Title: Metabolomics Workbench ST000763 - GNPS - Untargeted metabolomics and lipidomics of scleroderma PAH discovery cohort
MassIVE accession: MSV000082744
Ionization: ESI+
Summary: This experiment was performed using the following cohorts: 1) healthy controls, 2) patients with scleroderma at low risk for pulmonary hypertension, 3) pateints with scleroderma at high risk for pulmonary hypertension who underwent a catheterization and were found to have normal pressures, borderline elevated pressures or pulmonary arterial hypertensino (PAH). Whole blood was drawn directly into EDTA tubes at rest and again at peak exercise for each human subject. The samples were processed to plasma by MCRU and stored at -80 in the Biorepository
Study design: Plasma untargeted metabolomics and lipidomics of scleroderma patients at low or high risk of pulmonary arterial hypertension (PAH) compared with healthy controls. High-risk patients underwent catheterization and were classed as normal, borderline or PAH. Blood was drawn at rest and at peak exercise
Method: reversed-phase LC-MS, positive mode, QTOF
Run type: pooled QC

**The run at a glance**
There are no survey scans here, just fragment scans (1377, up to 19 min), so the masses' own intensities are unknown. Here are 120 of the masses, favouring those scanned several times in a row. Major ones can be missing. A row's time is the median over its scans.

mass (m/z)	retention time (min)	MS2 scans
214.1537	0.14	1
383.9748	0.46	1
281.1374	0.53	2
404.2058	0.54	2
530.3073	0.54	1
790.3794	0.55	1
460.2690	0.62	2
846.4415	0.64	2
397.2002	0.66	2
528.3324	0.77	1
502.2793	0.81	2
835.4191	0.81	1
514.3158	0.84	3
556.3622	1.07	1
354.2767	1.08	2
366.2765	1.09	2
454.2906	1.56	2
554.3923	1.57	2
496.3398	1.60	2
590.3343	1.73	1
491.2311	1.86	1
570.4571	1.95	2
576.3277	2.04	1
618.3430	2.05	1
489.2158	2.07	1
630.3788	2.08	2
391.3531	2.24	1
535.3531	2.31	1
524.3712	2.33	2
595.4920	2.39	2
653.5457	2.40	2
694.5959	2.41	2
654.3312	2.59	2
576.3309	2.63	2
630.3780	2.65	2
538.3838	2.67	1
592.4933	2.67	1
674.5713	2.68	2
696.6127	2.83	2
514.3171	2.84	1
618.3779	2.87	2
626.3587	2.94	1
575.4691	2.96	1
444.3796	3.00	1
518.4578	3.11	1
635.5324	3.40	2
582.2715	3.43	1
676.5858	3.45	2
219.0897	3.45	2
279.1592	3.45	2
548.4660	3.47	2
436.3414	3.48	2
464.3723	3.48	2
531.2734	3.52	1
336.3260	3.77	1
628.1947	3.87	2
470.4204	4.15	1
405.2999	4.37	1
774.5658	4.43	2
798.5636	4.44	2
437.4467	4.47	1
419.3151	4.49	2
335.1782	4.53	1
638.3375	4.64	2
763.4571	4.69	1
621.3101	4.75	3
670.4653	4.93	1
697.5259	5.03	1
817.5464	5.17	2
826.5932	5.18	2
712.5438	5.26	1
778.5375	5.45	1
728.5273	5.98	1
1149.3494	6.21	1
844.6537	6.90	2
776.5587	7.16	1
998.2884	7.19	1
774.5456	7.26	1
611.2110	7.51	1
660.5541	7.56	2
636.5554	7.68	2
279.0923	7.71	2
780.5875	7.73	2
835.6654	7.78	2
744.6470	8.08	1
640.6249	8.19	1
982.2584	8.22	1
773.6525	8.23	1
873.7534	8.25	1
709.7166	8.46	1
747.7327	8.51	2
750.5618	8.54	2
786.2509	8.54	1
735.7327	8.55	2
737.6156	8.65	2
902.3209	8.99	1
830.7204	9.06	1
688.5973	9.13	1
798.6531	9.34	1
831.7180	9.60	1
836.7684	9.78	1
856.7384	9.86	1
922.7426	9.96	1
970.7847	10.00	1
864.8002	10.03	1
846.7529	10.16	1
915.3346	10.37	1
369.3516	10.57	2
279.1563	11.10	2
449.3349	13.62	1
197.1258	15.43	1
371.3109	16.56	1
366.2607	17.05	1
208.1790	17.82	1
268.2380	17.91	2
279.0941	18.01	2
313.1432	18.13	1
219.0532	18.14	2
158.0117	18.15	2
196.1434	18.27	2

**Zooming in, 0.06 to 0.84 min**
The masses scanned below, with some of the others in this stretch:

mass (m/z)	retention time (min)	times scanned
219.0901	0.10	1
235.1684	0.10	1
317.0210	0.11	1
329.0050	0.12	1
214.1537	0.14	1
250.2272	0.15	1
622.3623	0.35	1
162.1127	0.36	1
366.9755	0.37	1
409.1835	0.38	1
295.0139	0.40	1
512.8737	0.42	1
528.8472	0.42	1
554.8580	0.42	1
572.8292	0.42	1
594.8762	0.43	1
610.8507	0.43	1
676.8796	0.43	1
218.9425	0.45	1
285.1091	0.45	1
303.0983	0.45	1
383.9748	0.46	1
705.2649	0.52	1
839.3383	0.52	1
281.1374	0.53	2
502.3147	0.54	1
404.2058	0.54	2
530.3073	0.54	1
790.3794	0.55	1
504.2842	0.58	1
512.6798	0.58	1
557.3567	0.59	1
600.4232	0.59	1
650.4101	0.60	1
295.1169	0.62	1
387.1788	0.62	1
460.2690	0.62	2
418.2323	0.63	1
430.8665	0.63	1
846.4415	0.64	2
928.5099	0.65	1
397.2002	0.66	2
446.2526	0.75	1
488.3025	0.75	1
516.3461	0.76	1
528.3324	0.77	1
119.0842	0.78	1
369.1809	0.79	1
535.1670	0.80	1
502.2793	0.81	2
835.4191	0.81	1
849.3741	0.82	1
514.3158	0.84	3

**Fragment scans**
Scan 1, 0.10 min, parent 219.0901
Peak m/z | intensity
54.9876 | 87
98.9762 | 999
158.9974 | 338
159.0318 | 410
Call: Reads as metal adduct ion.

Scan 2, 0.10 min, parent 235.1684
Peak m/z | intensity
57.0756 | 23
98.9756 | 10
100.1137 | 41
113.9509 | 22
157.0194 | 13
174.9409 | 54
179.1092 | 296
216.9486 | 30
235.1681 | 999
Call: The ion is C15H23O2+. This scan alone may not settle the call.

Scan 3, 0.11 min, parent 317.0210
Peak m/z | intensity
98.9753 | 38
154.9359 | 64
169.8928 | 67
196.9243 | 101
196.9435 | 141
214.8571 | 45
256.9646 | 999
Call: Reads as inorganic or metal-containing ion.

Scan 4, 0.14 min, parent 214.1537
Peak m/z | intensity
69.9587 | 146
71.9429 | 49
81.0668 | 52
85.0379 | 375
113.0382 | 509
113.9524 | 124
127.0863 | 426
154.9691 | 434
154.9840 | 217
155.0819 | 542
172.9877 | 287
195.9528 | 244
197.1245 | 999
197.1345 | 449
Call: Small ions: 155.0819 C7H11N2O2+. No formula scored well. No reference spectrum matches.

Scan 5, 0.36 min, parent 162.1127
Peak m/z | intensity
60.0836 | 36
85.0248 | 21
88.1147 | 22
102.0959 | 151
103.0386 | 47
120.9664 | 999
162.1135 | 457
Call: Ion formula probably C7H16NO3+. This scan alone may not settle the call. Much of the strong signal is not assigned to this ion.

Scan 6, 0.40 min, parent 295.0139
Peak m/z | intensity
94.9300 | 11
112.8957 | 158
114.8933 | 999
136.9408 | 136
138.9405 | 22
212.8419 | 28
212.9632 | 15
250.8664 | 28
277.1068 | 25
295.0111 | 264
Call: Reads as inorganic or metal-containing ion.

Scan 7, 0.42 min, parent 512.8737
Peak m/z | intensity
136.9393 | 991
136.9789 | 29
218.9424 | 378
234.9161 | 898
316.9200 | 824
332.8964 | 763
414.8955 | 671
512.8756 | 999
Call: Reads as inorganic or metal-containing ion.

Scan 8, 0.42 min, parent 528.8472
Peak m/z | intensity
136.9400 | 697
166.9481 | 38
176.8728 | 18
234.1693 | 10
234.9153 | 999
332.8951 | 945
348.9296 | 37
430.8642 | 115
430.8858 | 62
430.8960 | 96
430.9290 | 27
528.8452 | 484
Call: Reads as inorganic or metal-containing ion.

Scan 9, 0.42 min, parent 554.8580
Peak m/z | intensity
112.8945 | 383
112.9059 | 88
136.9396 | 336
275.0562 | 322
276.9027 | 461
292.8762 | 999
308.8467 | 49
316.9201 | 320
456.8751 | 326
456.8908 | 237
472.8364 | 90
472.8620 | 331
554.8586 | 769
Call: Reads as inorganic or metal-containing ion.

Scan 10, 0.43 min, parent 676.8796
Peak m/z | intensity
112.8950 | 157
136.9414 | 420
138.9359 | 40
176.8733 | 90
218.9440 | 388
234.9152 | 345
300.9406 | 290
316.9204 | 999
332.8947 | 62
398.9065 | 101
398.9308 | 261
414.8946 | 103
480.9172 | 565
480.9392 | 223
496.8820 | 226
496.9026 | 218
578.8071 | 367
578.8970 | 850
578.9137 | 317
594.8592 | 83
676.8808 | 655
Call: Reads as inorganic or metal-containing ion.

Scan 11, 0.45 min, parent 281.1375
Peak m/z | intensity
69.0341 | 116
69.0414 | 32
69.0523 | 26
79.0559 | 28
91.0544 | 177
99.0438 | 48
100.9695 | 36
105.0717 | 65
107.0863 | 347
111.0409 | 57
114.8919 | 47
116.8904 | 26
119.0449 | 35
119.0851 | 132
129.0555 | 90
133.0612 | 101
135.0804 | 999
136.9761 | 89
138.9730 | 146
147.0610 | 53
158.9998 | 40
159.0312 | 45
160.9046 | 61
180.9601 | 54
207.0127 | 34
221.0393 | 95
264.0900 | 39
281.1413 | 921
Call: Neutral losses: C6H10O4 to 135.0804, C6H10O5 to 119.0851. Formula candidates: C15H21O5+, score 0.67. The first would be C15H20O5 as [M+H]+. Under C15H21O5+: peaks explained: 135.0804 C9H11O+, 107.0863 C8H11+, 91.0544 C7H7+. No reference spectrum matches.

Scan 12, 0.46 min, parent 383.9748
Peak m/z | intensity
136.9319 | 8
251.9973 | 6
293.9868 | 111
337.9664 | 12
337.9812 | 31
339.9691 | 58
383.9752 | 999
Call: Reads as inorganic or metal-containing ion.

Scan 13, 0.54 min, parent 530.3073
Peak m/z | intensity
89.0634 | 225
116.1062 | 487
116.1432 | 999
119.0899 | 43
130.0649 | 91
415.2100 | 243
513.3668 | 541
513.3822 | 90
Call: Small ions: 130.0649 C9H8N+, 116.1432 C7H18N+. No formula scored well. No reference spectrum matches.

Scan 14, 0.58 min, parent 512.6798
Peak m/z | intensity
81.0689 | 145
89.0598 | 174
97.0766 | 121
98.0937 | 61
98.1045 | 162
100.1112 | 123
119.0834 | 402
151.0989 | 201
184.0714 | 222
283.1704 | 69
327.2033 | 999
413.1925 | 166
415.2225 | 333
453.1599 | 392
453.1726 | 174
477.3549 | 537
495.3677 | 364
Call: Small ions: 97.0766 C5H9N2+, 89.0598 C4H9O2+. Often a marker: 89.0598 (polyethylene glycol unit); isomers are possible. No formula scored well. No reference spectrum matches.

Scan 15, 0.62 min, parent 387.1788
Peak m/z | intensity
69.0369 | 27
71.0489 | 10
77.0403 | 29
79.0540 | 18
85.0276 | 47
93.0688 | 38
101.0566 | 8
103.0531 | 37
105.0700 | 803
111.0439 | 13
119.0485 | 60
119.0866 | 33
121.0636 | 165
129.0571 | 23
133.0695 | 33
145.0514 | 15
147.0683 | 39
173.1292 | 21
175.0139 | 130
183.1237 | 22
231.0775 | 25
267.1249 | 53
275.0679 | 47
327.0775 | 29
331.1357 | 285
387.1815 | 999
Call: Tentatively Cc1ccc(C2OC3COC(c4ccc(C)cc4)OC3C(C(O)CO)O2)cc1 (C22H26O6, [M+H]+). This scan alone may not settle the call.
Structure candidates for C22H26O6 [M+H]+, most likely first:
- Cc1ccc(C2OC3COC(c4ccc(C)cc4)OC3C(C(O)CO)O2)cc1: 0.56
- Cc1ccc(COC2OC3COC(c4ccc(C)cc4)OC3C(O)C2O)cc1: 0.04
- something else: 0.40

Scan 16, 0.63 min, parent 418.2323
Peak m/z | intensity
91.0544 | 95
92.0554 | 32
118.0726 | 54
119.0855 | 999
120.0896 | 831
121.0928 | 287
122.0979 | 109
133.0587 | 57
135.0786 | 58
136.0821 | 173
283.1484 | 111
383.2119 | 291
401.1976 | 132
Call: Small ions: 119.0855 C9H11+, 91.0544 C7H7+. No formula scored well. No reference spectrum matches.

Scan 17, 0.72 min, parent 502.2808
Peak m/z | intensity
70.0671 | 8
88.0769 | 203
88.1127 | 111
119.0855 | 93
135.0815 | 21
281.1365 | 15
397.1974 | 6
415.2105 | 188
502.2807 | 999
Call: Small ions: 135.0815 C9H11O+, 119.0855 C9H11+, 88.1127 C5H14N+. No formula scored well. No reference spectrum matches.

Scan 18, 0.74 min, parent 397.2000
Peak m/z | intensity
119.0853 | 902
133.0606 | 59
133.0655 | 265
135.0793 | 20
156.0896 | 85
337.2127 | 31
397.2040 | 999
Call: Assigned product ions: 133.0655 C9H9O+, 119.0853 C9H11+. The ion is C24H29O5+.
Structure candidates for C24H30O6 [M+H-H2O]+, most likely first:
- Dimethyldibenzylidene sorbitol, Cc1ccc(C2OC3COC(c4ccc(C)c(C)c4)OC3C(C(O)CO)O2)cc1C: 0.21
- Cc1ccc(C)c(C2OC3COC(c4cc(C)ccc4C)OC3C(C(O)CO)O2)c1: 0.07
- something else: 0.72

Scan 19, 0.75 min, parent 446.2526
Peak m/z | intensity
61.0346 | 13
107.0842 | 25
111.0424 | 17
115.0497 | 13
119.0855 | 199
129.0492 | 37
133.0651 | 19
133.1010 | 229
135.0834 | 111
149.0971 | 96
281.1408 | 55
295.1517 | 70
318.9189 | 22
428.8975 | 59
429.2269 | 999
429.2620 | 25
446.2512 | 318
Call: Neutral losses: NH3 to 429.2269. Ion formula probably C25H36NO6+. Another ion of the same compound would help confirm this.

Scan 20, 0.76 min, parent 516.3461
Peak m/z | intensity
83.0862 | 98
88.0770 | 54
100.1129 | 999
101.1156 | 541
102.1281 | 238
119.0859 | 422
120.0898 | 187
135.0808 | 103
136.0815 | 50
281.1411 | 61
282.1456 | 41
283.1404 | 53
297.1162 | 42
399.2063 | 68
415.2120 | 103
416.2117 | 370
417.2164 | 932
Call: Small ions: 135.0808 C9H11O+, 119.0859 C9H11+, 102.1281 C6H16N+, 100.1129 C6H14N+, 83.0862 C6H11+. No formula scored well. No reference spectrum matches.

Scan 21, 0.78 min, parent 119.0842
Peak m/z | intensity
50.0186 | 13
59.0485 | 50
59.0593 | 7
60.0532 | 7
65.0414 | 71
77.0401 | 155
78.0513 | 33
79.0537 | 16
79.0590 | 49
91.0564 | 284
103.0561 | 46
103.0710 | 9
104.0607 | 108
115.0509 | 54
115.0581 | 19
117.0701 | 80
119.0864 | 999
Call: Small ions: 117.0701 C9H9+, 79.0537 C6H7+. No formula scored well. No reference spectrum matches.

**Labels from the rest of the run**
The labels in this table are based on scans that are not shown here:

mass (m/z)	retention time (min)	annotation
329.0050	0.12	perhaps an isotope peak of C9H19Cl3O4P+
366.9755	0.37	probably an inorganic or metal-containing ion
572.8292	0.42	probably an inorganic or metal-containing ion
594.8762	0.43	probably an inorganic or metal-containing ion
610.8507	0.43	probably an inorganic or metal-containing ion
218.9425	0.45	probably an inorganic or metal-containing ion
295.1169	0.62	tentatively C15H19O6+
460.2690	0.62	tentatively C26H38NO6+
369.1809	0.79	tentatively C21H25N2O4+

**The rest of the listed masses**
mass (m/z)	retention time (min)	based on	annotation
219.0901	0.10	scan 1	probably a metal adduct ion
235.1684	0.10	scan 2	probably C15H23O2+
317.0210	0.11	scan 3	probably an inorganic or metal-containing ion
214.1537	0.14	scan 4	unassigned
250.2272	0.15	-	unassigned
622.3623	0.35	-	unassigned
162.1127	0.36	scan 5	tentatively C7H16NO3+ (the spectrum may be mixed)
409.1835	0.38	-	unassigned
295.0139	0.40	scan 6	probably an inorganic or metal-containing ion
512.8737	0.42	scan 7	probably an inorganic or metal-containing ion
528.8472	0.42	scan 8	probably an inorganic or metal-containing ion
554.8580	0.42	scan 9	probably an inorganic or metal-containing ion
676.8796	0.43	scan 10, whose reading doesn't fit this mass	unassigned
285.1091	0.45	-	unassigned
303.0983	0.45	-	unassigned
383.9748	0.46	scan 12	probably an inorganic or metal-containing ion
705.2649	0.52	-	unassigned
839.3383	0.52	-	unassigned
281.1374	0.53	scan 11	unassigned
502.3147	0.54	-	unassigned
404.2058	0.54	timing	probably [M+NH4]+ of the molecule that gives 387.1788 (C22H26O6)
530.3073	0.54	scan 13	unassigned
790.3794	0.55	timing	probably [2M+NH4]+ of the molecule that gives 387.1788 (C22H26O6)
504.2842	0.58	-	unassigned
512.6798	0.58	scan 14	unassigned
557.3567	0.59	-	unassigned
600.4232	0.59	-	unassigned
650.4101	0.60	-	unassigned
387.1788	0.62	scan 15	tentatively Cc1ccc(C2OC3COC(c4ccc(C)cc4)OC3C(C(O)CO)O2)cc1, C22H26O6 [M+H]+
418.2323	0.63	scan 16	unassigned
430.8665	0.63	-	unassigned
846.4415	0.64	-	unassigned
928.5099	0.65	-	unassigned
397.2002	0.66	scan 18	C24H29O5+
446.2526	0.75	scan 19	tentatively C25H36NO6+
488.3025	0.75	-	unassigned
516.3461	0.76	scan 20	unassigned
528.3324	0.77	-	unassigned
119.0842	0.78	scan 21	unassigned
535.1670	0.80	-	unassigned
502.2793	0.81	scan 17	unassigned
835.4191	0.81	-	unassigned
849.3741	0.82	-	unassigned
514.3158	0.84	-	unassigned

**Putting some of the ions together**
- At 0.62 min, 3 masses probably come from one molecule, tentatively Cc1ccc(C2OC3COC(c4ccc(C)cc4)OC3C(C(O)CO)O2)cc1 (C22H26O6): 387.1788 [M+H]+, 404.2058 [M+NH4]+ and 790.3794 [2M+NH4]+.